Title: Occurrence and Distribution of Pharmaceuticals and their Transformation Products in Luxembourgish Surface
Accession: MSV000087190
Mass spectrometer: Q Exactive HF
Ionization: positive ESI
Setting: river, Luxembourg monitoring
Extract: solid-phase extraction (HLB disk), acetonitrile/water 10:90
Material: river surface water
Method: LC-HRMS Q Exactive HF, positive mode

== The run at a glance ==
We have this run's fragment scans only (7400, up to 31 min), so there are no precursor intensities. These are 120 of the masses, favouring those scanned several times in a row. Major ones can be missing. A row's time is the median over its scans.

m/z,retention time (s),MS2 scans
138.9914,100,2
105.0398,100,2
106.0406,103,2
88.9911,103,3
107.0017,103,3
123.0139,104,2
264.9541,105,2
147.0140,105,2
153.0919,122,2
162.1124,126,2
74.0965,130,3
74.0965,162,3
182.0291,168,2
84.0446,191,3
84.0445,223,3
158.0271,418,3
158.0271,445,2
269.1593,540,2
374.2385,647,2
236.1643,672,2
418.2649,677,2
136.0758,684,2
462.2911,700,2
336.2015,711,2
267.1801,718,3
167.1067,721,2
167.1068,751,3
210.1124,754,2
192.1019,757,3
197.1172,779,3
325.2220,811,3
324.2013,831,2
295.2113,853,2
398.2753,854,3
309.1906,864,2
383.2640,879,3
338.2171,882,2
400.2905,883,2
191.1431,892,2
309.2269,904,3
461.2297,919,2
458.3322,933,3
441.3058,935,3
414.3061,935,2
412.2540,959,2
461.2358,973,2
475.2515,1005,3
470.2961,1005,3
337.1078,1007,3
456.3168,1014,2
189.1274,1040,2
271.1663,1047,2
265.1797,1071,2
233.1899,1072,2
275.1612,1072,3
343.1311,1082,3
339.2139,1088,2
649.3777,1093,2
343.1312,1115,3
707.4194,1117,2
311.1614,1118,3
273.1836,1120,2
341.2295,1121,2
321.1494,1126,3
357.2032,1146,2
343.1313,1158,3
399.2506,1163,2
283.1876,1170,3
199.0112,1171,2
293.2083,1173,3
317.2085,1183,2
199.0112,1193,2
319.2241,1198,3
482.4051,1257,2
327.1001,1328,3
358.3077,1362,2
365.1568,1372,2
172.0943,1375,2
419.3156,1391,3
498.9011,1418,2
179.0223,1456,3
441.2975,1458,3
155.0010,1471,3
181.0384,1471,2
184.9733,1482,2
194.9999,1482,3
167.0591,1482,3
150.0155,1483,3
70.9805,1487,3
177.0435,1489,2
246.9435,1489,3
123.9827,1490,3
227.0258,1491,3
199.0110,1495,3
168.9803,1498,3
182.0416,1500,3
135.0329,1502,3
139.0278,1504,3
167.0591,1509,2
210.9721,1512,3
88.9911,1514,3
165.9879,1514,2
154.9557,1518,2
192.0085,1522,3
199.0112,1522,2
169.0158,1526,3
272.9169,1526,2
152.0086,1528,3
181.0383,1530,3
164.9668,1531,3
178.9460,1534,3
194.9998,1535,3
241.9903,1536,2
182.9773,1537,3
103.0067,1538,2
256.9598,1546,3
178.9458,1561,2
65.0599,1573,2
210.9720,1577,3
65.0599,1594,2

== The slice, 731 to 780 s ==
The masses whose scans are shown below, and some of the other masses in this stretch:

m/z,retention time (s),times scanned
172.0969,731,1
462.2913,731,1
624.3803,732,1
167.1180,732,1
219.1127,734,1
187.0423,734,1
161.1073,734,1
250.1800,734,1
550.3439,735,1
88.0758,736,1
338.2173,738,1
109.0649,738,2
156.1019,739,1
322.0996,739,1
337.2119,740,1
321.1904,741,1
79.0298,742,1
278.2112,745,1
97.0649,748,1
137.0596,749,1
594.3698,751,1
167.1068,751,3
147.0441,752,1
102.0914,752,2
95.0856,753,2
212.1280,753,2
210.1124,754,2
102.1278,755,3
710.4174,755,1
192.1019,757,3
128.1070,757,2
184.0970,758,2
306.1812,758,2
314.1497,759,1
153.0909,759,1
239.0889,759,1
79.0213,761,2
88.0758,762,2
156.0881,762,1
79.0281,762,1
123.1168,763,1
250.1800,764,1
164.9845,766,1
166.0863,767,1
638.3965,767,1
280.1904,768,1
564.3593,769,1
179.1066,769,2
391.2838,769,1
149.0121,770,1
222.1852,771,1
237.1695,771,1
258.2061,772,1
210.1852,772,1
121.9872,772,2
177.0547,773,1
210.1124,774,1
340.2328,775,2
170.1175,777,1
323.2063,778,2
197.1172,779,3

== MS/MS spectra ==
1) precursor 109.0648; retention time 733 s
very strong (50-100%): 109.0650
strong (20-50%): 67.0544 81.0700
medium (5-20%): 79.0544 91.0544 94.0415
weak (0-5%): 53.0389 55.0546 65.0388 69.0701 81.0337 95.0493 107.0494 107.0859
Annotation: Fragments: 95.0493 C6H7O+, 91.0544 C7H7+, 81.0700 C6H9+, 79.0544 C6H7+, 67.0544 C5H7+, 55.0546 C4H7+. The ion is C7H9O+.

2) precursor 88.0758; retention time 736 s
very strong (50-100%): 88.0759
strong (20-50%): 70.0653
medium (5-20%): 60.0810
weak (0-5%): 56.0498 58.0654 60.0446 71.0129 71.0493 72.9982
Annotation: Peaks explained: 70.0653 C4H8N+, 60.0810 C3H10N+. C4H10NO+; most likely C4H9NO as [M+H]+. No structure assigned.
Candidates for C4H9NO [M+H]+, with the chance of each: 2-methylazetidin-2-ol, CC1(O)CCN1: 0.04; 3-aminobut-3-en-2-ol, C=C(N)C(C)O: 0.04; 1-imino-2-methylpropan-2-ol, CC(C)(O)C=N: 0.03; not listed: 0.89

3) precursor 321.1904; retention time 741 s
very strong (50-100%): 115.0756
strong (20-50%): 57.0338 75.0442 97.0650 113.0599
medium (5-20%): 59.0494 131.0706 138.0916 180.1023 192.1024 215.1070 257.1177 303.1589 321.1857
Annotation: Assigned product ions: 115.0756 C6H11O2+, 113.0599 C6H9O2+, 75.0442 C3H7O2+, 57.0338 C3H5O+. Best ion formula, uncertain: C15H29O7+.
Candidates for C15H28O7 [M+H]+, with the chance of each: 1,3-bis[(2,2-dimethyl-1,3-dioxan-5-yl)oxy]propan-2-ol, CC1(C)OCC(OCC(O)COC2COC(C)(C)OC2)CO1: 0.21; 1,3-bis[(2,2-dimethyl-1,3-dioxolan-4-yl)methoxy]propan-2-ol, CC1(C)OCC(COCC(O)COCC2COC(C)(C)O2)O1: 0.18; 2,3-bis[(2,2-dimethyl-1,3-dioxolan-4-yl)methoxy]propan-1-ol, CC1(C)OCC(COCC(CO)OCC2COC(C)(C)O2)O1: 0.04; not listed: 0.57

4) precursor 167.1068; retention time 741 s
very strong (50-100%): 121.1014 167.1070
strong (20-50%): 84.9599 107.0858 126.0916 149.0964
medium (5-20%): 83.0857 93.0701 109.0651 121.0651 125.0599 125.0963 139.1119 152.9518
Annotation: Fragments: 149.0964 C10H13O+, 121.1014 C9H13+, 109.0651 C7H9O+, 107.0858 C8H11+, 93.0701 C7H9+, 83.0857 C6H11+. The ion is C10H15O2+.
Candidates for C10H14O2 [M+H]+, with the chance of each: Nepetalactone, CC1=COC(=O)C2C(C)CCC12: 0.10; C=C(C)C1CC(=O)C2(C)OC2C1: 0.09; not listed: 0.81

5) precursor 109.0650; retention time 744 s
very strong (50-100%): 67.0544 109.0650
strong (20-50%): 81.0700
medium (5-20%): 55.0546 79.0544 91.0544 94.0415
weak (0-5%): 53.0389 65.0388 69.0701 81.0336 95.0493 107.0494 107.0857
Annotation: Assigned ions: 81.0700 C6H9+, 67.0544 C5H7+. The ion is C7H9O+.

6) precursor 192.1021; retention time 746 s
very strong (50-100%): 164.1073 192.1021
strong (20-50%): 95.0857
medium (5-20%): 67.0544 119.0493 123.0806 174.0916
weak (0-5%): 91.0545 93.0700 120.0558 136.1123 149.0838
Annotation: Assigned product ions: 164.1073 C10H14NO+, 119.0493 C8H7O+, 95.0857 C7H11+, 67.0544 C5H7+. The ion is C11H14NO2+.

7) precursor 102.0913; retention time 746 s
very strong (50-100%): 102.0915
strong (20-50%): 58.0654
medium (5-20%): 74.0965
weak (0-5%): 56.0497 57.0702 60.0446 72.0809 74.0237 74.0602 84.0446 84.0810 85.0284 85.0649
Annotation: Fragment formulas: 74.0965 C4H12N+, 74.0602 C3H8NO+, 72.0809 C4H10N+, 58.0654 C3H8N+, 57.0702 C4H9+, 56.0497 C3H6N+. The ion is C5H12NO+.

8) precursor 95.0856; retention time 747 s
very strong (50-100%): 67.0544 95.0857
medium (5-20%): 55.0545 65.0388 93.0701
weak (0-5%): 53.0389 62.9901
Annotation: The ion is C7H11+.

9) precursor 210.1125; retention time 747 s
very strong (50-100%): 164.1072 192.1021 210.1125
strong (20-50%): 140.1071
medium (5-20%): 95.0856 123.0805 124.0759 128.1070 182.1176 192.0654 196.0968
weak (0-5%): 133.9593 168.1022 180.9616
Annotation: Fragments: 192.1021 C11H14NO2+, 164.1072 C10H14NO+. C11H16NO3+; most likely C11H15NO3 as [M+H]+. No structure assigned.

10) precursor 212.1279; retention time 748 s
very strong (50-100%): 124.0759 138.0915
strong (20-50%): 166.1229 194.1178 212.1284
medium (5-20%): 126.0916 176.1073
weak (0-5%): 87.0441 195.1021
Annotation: Assigned product ions: 194.1178 C11H16NO2+, 166.1229 C10H16NO+, 138.0915 C8H12NO+, 124.0759 C7H10NO+. The ion is C11H18NO3+.

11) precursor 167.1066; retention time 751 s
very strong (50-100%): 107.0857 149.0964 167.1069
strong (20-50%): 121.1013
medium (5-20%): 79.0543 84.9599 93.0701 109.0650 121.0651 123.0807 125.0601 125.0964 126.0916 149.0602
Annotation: Peaks explained: 149.0964 C10H13O+, 121.1013 C9H13+, 109.0650 C7H9O+, 107.0857 C8H11+. The ion is C10H15O2+.

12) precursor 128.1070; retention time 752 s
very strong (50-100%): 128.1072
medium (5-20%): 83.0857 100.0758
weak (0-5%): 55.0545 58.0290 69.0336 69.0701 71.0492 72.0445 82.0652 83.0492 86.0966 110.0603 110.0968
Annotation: Peaks explained: 100.0758 C5H10NO+, 86.0966 C5H12N+, 83.0857 C6H11+. The ion is C7H14NO+.

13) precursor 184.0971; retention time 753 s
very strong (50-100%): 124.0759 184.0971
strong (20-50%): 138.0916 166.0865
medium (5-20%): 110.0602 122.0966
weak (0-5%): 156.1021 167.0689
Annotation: Fragment formulas: 166.0865 C9H12NO2+, 124.0759 C7H10NO+. C9H14NO3+; most likely C9H13NO3 as [M+H]+. No structure assigned.
Candidates for C9H13NO3 [M+H]+, with the chance of each: CC1(C)OC(=O)C2C(=O)NCCC21: 0.07; O=C(O)CC12CCCN1C(=O)CC2 (in silico): 0.04; not listed: 0.89

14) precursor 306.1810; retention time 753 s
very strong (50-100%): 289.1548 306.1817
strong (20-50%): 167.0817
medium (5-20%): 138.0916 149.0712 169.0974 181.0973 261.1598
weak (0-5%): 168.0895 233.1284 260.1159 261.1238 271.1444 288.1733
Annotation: Peaks explained: 289.1548 C16H21N2O3+, 167.0817 C8H11N2O2+, 138.0916 C8H12NO+. Best ion formula, uncertain: C16H24N3O3+.

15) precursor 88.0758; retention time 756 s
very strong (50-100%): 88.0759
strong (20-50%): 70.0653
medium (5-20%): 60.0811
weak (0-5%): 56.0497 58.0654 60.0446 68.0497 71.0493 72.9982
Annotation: Fragment formulas: 70.0653 C4H8N+, 60.0811 C3H10N+. C4H10NO+; most likely C4H9NO as [M+H]+. No structure assigned.
Candidates for C4H9NO [M+H]+, with the chance of each: 2-methylazetidin-2-ol, CC1(O)CCN1: 0.04; 3-aminobut-3-en-2-ol, C=C(N)C(C)O: 0.04; 1-imino-2-methylpropan-2-ol, CC(C)(O)C=N: 0.03; not listed: 0.89

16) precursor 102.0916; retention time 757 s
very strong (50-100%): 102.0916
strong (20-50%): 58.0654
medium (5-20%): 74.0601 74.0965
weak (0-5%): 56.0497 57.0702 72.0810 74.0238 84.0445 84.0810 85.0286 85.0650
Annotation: Fragment formulas: 74.0965 C4H12N+, 74.0601 C3H8NO+, 72.0810 C4H10N+, 58.0654 C3H8N+, 57.0702 C4H9+, 56.0497 C3H6N+. The ion is C5H12NO+.

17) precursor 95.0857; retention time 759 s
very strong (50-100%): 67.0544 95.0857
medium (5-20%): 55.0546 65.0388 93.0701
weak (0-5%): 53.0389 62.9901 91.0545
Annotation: Assigned ions: 67.0544 C5H7+, 65.0388 C5H5+, 55.0546 C4H7+. The ion is C7H11+.

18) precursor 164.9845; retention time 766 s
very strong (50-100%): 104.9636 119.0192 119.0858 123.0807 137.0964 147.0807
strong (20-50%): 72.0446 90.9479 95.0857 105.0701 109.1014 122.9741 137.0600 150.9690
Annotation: Likely iron adduct ion: FeC3H9O4+. This scan alone may not settle the call.

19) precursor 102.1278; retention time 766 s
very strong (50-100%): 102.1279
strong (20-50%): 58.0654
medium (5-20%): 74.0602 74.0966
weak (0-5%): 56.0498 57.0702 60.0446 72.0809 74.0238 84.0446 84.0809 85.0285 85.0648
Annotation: Mass differences fit C2H4 to 74.0966, C2H7N to 57.0702. Peaks explained: 74.0966 C4H12N+, 72.0809 C4H10N+, 58.0654 C3H8N+, 57.0702 C4H9+. C6H16N+; most likely C6H15N as [M+H]+. No structure assigned. Likely class: Organonitrogen compounds.
Candidates for C6H15N [M+H]+, with the chance of each: Triethylamine, CCN(CC)CC: 0.56; not listed: 0.44

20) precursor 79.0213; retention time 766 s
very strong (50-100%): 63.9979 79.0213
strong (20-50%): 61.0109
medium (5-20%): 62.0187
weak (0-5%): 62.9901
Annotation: Mass differences fit H2O to 61.0109. C2H6OS, seen as [M+H]+; assigned to Dimethyl sulfoxide, C[S+](C)[O-].
Candidates for C2H6OS [M+H]+, with the chance of each: Dimethyl sulfoxide, C[S+](C)[O-]: 0.90; not listed: 0.10

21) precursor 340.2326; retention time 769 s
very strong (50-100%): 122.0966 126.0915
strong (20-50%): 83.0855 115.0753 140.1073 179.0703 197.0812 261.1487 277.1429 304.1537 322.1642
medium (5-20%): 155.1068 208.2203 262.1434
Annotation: Best ion formula, uncertain: C15H34NO7+. Another ion of the same compound would help confirm this.

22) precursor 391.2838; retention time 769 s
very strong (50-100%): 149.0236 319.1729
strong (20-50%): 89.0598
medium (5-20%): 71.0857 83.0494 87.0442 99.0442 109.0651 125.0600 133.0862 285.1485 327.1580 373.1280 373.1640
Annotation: Fragment formulas: 149.0236 C8H5O3+, 125.0600 C7H9O2+, 99.0442 C5H7O2+, 87.0442 C4H7O2+, 83.0494 C5H7O+, 71.0857 C5H11+. C24H39O4+; most likely C24H38O4 as [M+H]+. No structure assigned.

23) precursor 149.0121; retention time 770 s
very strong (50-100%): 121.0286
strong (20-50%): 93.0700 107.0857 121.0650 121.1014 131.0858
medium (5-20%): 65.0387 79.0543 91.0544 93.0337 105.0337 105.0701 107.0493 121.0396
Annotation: No formula scored well. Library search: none.

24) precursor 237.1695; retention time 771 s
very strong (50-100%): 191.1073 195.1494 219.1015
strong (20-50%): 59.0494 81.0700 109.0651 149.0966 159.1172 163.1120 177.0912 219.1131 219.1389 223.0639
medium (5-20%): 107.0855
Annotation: Low-mass fragments fit 59.0494 C3H7O+. No formula scored well. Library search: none.

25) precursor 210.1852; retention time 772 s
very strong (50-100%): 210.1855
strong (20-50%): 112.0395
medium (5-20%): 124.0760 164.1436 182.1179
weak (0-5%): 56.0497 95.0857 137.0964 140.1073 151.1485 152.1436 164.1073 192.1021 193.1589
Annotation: Mass differences fit NH3 to 193.1589, C2H6O to 164.1436. Peaks explained: 164.1436 C11H18N+, 152.1436 C10H18N+, 124.0760 C7H10NO+, 95.0857 C7H11+. Best ion formula, uncertain: C13H24NO+.

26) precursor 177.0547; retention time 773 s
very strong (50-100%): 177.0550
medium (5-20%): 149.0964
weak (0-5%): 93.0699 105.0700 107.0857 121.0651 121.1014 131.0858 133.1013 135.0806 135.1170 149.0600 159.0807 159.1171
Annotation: Mass differences fit CO to 149.0600. Fragments: 149.0600 C9H9O2+, 121.0651 C8H9O+, 105.0700 C8H9+, 93.0699 C7H9+. Best ion formula, uncertain: C10H9O3+.

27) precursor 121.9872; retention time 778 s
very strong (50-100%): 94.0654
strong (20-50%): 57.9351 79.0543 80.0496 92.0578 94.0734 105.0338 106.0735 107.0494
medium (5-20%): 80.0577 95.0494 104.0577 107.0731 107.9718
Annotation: No formula scored well. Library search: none.

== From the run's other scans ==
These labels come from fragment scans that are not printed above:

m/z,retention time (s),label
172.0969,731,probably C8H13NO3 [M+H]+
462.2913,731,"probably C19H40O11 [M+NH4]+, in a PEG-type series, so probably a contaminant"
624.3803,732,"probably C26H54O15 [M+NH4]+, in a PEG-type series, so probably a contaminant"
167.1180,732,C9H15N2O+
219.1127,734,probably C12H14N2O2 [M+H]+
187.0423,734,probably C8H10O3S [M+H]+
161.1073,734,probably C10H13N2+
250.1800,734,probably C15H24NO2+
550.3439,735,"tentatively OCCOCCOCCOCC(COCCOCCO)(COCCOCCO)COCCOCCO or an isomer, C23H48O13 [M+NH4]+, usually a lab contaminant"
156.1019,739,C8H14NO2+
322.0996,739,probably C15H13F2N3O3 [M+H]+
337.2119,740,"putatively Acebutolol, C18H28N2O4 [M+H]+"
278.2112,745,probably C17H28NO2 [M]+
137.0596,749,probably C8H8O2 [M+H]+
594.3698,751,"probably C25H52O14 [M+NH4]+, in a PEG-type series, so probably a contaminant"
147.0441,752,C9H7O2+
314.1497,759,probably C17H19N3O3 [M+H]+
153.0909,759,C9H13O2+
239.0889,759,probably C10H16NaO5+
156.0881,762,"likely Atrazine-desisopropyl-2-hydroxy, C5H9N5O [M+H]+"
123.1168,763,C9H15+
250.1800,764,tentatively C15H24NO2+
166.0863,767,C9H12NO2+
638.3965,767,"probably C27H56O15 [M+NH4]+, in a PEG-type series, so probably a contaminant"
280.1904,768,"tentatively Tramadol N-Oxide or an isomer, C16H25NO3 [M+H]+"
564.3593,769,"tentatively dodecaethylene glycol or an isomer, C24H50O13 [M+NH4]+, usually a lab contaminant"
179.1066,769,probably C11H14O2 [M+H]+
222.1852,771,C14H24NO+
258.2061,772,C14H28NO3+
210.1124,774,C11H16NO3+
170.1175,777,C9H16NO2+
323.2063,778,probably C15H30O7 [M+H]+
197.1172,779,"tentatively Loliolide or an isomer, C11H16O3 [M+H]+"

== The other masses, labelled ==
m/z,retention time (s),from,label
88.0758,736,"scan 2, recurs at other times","probably C4H9NO [M+H]+ (perhaps background, or a peak's tail)"
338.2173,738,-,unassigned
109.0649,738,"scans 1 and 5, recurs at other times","C7H9O+ (perhaps background, or a peak's tail)"
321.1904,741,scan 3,tentatively C15H29O7+
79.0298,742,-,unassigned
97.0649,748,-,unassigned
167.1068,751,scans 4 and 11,C10H15O2+
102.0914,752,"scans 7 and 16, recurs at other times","C5H12NO+ (perhaps background, or a peak's tail)"
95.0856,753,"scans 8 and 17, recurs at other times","C7H11+ (perhaps background, or a peak's tail)"
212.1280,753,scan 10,C11H18NO3+
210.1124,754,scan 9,probably C11H15NO3 [M+H]+
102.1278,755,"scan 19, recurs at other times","probably C6H15N [M+H]+ (perhaps background, or a peak's tail)"
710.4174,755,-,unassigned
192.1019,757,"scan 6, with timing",probably [M+H-H2O]+ of the molecule that gives 210.1124 (C11H15NO3)
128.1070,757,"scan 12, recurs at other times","C7H14NO+ (perhaps background, or a peak's tail)"
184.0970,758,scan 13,probably C9H13NO3 [M+H]+
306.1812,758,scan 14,tentatively C16H24N3O3+
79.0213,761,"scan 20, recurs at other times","Dimethyl sulfoxide, C2H6OS [M+H]+, usually a lab contaminant (perhaps background, or a peak's tail)"
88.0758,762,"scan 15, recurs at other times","probably C4H9NO [M+H]+ (perhaps background, or a peak's tail)"
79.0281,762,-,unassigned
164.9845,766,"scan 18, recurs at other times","probably an iron adduct ion (perhaps background, or a peak's tail)"
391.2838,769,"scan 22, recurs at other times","probably C24H38O4 [M+H]+ (perhaps background, or a peak's tail)"
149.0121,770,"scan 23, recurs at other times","unassigned (perhaps background, or a peak's tail)"
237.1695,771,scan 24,unassigned
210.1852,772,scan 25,tentatively C13H24NO+
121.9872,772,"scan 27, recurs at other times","unassigned (perhaps background, or a peak's tail)"
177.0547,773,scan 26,tentatively C10H9O3+
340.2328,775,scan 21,tentatively C15H34NO7+

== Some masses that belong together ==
- At 754 s, 2 masses probably come from one molecule, C11H15NO3: 210.1124 [M+H]+ and 192.1019 [M+H-H2O]+.